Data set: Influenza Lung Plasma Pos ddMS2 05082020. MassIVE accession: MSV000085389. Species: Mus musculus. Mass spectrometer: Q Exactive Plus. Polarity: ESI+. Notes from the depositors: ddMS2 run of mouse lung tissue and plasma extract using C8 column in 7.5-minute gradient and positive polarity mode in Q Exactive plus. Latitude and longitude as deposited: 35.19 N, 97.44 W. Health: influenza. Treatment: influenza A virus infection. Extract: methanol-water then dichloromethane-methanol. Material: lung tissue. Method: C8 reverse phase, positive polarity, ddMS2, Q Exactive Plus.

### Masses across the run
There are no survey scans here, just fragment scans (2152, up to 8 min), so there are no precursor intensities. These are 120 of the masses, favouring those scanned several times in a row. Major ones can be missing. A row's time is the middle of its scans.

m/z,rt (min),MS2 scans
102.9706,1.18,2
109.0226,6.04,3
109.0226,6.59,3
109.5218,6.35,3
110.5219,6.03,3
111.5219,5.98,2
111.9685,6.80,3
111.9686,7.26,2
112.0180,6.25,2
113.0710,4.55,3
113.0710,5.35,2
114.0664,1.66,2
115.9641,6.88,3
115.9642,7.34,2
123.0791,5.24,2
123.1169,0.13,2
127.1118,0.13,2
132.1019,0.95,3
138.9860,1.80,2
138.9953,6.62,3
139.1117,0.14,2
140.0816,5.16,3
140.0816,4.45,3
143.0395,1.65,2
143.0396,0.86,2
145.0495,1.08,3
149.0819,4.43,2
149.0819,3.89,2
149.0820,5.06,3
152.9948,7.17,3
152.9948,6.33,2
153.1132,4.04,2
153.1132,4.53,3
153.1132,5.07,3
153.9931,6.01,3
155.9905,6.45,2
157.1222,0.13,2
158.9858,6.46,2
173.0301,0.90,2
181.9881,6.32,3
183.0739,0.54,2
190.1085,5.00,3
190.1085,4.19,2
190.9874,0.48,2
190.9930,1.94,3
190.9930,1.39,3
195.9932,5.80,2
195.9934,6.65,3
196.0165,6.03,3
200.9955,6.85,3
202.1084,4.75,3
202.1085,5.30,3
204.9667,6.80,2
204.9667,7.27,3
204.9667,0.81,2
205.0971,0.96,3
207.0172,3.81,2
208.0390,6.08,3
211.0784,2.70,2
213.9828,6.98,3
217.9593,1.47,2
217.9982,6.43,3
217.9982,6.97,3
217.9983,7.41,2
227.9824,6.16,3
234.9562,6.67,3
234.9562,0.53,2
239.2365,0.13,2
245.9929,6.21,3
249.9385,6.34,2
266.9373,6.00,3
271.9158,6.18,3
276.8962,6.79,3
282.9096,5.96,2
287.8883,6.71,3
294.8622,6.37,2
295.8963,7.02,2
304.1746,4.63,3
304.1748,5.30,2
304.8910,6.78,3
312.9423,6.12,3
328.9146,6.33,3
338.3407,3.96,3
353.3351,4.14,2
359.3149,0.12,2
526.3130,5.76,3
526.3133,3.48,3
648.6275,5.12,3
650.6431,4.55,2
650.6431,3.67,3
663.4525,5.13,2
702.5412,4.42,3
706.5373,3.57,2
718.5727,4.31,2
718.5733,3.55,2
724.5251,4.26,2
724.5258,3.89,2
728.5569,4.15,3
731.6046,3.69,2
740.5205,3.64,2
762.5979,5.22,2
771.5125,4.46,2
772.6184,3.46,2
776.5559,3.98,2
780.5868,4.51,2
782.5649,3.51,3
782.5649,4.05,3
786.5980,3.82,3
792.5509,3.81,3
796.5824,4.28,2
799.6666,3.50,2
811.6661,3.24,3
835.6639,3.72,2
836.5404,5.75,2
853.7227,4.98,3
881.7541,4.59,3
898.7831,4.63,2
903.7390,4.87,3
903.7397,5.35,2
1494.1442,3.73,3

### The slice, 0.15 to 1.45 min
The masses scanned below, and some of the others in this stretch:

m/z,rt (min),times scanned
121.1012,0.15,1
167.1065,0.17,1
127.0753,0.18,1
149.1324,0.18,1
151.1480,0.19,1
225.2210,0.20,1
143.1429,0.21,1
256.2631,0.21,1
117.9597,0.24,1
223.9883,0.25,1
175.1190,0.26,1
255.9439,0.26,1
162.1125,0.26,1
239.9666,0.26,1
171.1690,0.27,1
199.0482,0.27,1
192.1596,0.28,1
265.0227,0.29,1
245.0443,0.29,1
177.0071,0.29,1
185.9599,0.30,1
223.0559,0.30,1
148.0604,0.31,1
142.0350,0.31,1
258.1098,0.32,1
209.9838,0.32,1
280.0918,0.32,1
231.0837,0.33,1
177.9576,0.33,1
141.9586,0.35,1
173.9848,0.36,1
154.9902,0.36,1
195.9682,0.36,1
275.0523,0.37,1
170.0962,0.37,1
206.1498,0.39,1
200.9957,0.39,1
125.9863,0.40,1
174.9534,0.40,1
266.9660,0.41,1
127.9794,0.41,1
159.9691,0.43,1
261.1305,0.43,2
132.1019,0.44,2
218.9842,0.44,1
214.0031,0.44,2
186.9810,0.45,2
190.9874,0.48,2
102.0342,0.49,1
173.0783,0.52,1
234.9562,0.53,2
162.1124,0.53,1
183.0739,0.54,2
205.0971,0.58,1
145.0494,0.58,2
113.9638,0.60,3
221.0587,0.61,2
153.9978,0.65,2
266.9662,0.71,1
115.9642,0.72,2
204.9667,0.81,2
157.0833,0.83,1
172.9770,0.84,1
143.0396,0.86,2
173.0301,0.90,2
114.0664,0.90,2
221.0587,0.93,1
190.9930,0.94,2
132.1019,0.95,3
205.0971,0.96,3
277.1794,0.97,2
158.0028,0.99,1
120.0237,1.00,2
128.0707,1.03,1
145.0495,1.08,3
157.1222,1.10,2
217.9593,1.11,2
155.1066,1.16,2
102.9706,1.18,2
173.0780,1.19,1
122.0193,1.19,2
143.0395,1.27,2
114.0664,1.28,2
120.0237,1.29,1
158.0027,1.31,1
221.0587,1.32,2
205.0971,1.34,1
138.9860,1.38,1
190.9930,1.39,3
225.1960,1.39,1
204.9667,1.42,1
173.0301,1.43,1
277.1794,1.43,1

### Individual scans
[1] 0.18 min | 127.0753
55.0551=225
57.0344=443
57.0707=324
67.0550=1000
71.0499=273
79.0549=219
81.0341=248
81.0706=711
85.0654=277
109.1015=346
C7H11O2+; most likely C7H10O2 as [M+H]+. No structure assigned. (p = 0.84).
Fragment ions:
  m/z 85.0654 C5H9O+
  m/z 81.0706 C6H9+
  m/z 81.0341 C5H5O+
  m/z 79.0549 C6H7+
  m/z 71.0499 C4H7O+
  m/z 67.0550 C5H7+
  m/z 57.0707 C4H9+
  m/z 57.0344 C3H5O+
  m/z 55.0551 C4H7+

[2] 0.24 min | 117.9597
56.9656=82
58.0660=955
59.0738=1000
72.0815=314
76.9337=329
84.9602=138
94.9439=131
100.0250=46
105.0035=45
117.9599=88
Unknown.

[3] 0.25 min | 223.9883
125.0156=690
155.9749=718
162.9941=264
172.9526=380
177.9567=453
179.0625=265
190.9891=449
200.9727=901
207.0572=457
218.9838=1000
Likely inorganic or metal-containing ion. (p = 0.80)

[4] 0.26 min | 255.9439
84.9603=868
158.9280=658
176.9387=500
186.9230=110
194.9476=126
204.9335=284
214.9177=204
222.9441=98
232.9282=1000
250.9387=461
Likely inorganic or metal-containing ion. (p = 0.80)

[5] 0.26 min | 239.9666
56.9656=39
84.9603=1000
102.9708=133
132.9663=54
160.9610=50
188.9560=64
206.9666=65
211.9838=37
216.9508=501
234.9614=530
Likely inorganic or metal-containing ion. (p = 0.80)

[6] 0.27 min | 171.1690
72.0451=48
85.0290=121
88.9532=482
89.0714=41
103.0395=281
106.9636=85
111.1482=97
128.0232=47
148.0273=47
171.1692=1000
Precursor loses C2H4O2 to 111.1482.

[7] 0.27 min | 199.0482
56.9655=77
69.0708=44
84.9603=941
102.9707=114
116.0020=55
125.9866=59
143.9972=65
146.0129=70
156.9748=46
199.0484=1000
Likely calcium adduct ion: CaC4H15O6+. (p = 0.56)

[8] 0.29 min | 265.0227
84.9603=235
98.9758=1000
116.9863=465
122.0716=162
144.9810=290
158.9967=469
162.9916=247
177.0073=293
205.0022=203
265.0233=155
Likely calcium adduct ion: CaC7H13O8+. (p = 0.92)

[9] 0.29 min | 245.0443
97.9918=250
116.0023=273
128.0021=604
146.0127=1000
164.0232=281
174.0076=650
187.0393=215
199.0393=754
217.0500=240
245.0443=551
Likely calcium adduct ion: CaC7H13N2O5+. (p = 0.71)

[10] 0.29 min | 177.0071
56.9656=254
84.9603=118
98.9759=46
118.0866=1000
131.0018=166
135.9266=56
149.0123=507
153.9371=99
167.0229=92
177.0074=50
Likely calcium adduct ion: CaC4H9O5+. (p = 0.69)

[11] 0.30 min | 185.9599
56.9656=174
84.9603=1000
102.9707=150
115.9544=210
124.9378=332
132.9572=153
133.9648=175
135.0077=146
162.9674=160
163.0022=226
Likely inorganic or metal-containing ion. (p = 0.80)

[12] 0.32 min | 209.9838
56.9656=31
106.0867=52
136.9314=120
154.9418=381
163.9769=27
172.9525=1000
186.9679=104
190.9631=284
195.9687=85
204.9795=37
Likely inorganic or metal-containing ion. (p = 0.80)

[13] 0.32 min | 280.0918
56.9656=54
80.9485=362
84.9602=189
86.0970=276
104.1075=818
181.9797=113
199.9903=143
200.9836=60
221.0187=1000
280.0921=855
Likely Glycero-3-phosphocholine, C[N+](C)(C)CCOP(=O)([O-])OCC(O)CO (C8H20NO6P, [M+Na]+). (p = 0.85). Likely class: Glycerophospholipids. This ion alone may not settle the call.
Fragment ions:
  m/z 280.0921 C8H20NNaO6P+ precursor
  m/z 221.0187 C5H11NaO6P+ from *CCOP(=O)([O-])OCC(O)CO
  m/z 104.1075 C5H14NO+ choline
  m/z 86.0970 C5H12N+

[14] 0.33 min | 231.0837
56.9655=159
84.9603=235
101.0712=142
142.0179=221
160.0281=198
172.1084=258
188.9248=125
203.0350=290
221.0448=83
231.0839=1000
By mass alone: 101.0712 C4H9N2O+.

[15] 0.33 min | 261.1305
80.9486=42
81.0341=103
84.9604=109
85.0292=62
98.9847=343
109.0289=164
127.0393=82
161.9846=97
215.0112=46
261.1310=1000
By mass alone: 81.0341 C5H5O+.

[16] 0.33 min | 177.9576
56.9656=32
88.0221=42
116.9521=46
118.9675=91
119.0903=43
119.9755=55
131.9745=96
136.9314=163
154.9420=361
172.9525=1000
Likely inorganic or metal-containing ion. (p = 0.80)

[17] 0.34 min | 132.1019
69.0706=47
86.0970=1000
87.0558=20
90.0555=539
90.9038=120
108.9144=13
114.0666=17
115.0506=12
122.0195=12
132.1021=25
Tentatively Leucine, CC(C)CC(N)C(=O)O or a related isomer (C6H13NO2, [M+H]+). (p = 0.55). Likely class: Carboxylic acids and derivatives.
Fragment ions:
  m/z 132.1021 C6H14NO2+ precursor
  m/z 90.0555 C3H8NO2+
  m/z 86.0970 C5H12N+
  m/z 69.0706 C5H9+

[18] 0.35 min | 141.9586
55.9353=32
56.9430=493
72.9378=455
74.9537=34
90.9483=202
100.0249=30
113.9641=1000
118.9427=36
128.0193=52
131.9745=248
Likely inorganic or metal-containing ion. (p = 0.80)

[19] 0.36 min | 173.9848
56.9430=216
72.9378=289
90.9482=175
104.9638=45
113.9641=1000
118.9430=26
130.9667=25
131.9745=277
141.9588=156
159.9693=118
Likely inorganic or metal-containing ion. (p = 0.80)

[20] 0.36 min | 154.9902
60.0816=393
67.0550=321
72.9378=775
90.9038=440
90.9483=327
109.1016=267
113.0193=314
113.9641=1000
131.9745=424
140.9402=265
Likely iron adduct ion: FeC4H7N2O+. This scan alone may not settle the call. (p = 0.93)

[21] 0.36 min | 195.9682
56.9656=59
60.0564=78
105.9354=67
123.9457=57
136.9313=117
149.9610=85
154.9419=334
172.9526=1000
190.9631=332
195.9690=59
Likely inorganic or metal-containing ion. (p = 0.80)

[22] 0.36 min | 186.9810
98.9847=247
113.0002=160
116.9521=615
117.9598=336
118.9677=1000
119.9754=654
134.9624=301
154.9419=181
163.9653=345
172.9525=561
Likely inorganic or metal-containing ion. (p = 0.65)

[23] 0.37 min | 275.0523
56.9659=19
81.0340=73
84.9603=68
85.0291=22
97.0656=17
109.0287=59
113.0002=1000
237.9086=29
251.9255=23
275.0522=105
Tentatively COP(=O)(O)OC1C(O)C(O)C(O)C(O)C1O (C7H15O9P, [M+H]+). (p = 0.65).
Ranked candidates for C7H15O9P [M+H]+:
  0.65 COP(=O)(O)OC1C(O)C(O)C(O)C(O)C1O
  0.35 none of these
Fragment ions:
  m/z 275.0522 C7H16O9P+ precursor
  m/z 113.0002 CH6O4P+
  m/z 109.0287 C6H5O2+
  m/z 81.0340 C5H5O+

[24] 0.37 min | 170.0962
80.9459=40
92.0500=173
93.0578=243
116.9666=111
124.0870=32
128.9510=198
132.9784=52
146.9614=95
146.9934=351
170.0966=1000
The ion is C12H12N+.

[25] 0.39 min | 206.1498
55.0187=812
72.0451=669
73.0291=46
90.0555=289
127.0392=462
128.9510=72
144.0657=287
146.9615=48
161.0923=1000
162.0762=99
Tentative composition C8H20N3O3+. (p = 0.80).
Fragment ions:
  m/z 161.0923 C6H13N2O3+
  m/z 90.0555 C3H8NO2+
  m/z 73.0291 C3H5O2+
  m/z 72.0451 C3H6NO+
  m/z 55.0187 C3H3O+

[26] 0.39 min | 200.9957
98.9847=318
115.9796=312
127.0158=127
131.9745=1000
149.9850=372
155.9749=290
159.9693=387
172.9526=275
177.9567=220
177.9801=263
Likely inorganic or metal-containing ion. (p = 0.80)

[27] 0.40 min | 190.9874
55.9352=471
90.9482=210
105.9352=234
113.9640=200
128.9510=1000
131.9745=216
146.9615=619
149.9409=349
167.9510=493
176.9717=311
Likely inorganic or metal-containing ion. (p = 0.80)

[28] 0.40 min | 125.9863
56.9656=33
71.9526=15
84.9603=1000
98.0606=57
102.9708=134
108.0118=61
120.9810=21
Likely calcium adduct ion: CaC3H4NO2+. (p = 0.65)

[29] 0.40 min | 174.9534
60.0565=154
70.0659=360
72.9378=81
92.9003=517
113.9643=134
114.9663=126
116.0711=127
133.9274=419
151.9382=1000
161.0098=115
Likely inorganic or metal-containing ion. This scan alone may not settle the call. (p = 0.78)

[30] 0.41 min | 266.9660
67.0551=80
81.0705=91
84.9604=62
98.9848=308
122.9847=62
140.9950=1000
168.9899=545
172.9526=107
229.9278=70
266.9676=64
Tentatively 2,3-Bisphosphoglyceric acid, O=C(O)C(COP(=O)(O)O)OP(=O)(O)O (C3H8O10P2, [M+H]+). (p = 0.65). Likely class: Organic phosphonic acids and derivatives.
Ranked candidates for C3H8O10P2 [M+H]+:
  0.65 2,3-Bisphosphoglyceric acid, O=C(O)C(COP(=O)(O)O)OP(=O)(O)O
  0.09 1,3-Bisphosphoglyceric acid, O=C(OP(=O)(O)O)C(O)COP(=O)(O)O
  0.03 (1,2-dihydroxy-3-oxo-3-phosphonooxypropyl)phosphonic acid, O=C(OP(=O)(O)O)C(O)C(O)P(=O)(O)O
  0.23 none of these
Fragment ions:
  m/z 266.9676 C3H9O10P2+ precursor
  m/z 168.9899 C3H6O6P+
  m/z 140.9950 C2H6O5P+
  m/z 122.9847 C2H4O4P+
  m/z 98.9848 H4O4P+

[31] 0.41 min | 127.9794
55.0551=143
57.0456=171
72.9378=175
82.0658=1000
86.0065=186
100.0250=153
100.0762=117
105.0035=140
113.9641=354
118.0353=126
Not annotated.

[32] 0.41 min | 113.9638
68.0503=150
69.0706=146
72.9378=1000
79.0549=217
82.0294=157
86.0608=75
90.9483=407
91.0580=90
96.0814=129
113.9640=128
Likely iron adduct ion: FeC2H4NO+. (p = 0.97)

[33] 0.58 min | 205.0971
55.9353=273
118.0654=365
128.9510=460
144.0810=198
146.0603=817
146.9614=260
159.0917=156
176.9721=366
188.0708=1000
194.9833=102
Likely Tryptophan, NC(Cc1c[nH]c2ccccc12)C(=O)O (C11H12N2O2, [M+H]+). (p = 0.79). Likely class: Indoles and derivatives.
Ranked candidates for C11H12N2O2 [M+H]+:
  0.79 Tryptophan, NC(Cc1c[nH]c2ccccc12)C(=O)O
  0.21 none of these
Fragment ions:
  m/z 188.0708 C11H10NO2+
  m/z 159.0917 C10H11N2+ tryptophan immonium
  m/z 146.0603 C9H8NO+
  m/z 144.0810 C10H10N+
  m/z 118.0654 C8H8N+ from *c1c[nH]c2ccccc12

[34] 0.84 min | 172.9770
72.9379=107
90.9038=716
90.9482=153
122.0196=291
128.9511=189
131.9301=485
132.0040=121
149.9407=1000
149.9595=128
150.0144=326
Likely inorganic or metal-containing ion. (p = 0.80)

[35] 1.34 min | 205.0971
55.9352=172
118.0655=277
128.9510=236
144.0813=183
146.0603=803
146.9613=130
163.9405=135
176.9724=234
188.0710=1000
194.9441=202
Tentatively Tryptophan, NC(Cc1c[nH]c2ccccc12)C(=O)O (C11H12N2O2, [M+H]+). This scan alone may not settle the call. (p = 0.53).
Ranked candidates for C11H12N2O2 [M+H]+:
  0.53 Tryptophan, NC(Cc1c[nH]c2ccccc12)C(=O)O
  0.47 none of these
Fragment ions:
  m/z 188.0710 C11H10NO2+
  m/z 146.0603 C9H8NO+
  m/z 144.0813 C10H10N+
  m/z 118.0655 C8H8N+

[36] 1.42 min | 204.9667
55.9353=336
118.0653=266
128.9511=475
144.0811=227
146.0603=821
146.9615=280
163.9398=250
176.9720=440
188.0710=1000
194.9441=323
Likely inorganic or metal-containing ion. (p = 0.80)

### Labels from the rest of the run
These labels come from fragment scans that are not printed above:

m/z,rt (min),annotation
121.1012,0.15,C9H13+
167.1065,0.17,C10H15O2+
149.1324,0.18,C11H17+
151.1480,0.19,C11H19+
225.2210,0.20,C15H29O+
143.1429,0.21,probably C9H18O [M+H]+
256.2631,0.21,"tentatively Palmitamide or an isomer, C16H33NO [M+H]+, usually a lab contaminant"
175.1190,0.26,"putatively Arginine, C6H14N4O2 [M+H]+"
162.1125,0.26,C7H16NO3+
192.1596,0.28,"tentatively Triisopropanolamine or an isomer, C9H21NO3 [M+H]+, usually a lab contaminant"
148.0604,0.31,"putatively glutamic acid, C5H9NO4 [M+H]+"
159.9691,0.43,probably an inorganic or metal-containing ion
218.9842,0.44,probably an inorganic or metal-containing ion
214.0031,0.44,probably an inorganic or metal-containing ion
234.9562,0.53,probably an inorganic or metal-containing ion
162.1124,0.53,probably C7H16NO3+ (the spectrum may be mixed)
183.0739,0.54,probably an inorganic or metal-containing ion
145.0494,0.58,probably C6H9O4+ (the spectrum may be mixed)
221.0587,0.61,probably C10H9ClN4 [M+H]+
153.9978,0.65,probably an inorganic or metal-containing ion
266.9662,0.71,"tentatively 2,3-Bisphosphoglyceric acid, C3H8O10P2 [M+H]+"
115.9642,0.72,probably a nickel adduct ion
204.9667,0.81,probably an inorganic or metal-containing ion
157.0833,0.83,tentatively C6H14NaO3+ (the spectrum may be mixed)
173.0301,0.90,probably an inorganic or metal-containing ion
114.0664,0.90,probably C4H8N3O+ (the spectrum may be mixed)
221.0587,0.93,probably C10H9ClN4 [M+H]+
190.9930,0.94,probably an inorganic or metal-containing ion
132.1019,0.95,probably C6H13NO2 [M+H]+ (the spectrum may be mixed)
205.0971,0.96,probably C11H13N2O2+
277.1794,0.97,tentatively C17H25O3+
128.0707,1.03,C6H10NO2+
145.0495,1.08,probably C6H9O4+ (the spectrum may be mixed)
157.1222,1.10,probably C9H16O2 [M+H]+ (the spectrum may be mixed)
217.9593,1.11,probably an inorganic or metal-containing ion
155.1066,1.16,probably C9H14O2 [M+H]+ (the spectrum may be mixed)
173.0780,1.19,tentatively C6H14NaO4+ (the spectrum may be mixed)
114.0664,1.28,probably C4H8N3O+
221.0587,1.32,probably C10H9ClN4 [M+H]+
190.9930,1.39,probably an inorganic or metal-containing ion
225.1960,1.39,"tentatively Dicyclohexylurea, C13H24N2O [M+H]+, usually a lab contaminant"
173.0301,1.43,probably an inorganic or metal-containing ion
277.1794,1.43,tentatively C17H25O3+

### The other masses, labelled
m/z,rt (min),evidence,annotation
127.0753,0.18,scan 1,probably C7H10O2 [M+H]+
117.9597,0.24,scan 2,unassigned
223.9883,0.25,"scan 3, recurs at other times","probably an inorganic or metal-containing ion (perhaps background, or a peak's tail)"
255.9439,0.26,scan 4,probably an inorganic or metal-containing ion
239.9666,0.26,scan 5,probably an inorganic or metal-containing ion
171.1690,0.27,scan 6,unassigned
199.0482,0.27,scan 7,probably a calcium adduct ion
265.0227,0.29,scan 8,probably a calcium adduct ion
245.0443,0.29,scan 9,probably a calcium adduct ion
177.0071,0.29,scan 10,probably a calcium adduct ion
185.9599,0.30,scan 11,probably an inorganic or metal-containing ion
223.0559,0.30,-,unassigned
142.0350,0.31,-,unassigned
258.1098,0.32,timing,probably [M+H]+ of the molecule that gives 280.0918 (likely Glycero-3-phosphocholine)
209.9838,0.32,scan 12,probably an inorganic or metal-containing ion
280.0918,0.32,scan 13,"likely Glycero-3-phosphocholine, C8H20NO6P [M+Na]+"
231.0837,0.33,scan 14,unassigned
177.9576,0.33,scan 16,probably an inorganic or metal-containing ion
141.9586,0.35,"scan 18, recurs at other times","probably an inorganic or metal-containing ion (perhaps background, or a peak's tail)"
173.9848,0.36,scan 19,probably an inorganic or metal-containing ion
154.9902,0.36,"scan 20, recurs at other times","probably an iron adduct ion (perhaps background, or a peak's tail)"
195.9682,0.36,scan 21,probably an inorganic or metal-containing ion
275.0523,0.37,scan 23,"tentatively COP(=O)(O)OC1C(O)C(O)C(O)C(O)C1O, C7H15O9P [M+H]+"
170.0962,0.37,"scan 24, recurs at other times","probably C12H12N+ (perhaps background, or a peak's tail)"
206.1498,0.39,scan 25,tentatively C8H20N3O3+
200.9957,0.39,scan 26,probably an inorganic or metal-containing ion
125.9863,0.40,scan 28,probably a calcium adduct ion
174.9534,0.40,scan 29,probably an inorganic or metal-containing ion
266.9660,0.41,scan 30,"tentatively 2,3-Bisphosphoglyceric acid, C3H8O10P2 [M+H]+"
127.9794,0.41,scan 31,unassigned
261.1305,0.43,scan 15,unassigned
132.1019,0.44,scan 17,"tentatively Leucine or an isomer, C6H13NO2 [M+H]+"
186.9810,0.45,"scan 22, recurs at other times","probably an inorganic or metal-containing ion (perhaps background, or a peak's tail)"
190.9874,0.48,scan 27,probably an inorganic or metal-containing ion
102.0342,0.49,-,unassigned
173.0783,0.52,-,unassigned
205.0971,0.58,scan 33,"likely Tryptophan, C11H12N2O2 [M+H]+"
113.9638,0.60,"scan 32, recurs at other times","probably an iron adduct ion (perhaps background, or a peak's tail)"
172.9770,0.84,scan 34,probably an inorganic or metal-containing ion
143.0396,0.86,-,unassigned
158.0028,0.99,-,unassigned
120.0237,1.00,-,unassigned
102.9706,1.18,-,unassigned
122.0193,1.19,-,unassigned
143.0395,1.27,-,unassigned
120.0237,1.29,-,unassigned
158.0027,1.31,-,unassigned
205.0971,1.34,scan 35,"tentatively Tryptophan, C11H12N2O2 [M+H]+"
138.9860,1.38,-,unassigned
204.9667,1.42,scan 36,probably an inorganic or metal-containing ion

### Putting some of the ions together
- At 0.32 min, 2 masses probably come from one molecule, likely Glycero-3-phosphocholine (C8H20NO6P): 280.0918 [M+Na]+ and 258.1098 [M+H]+.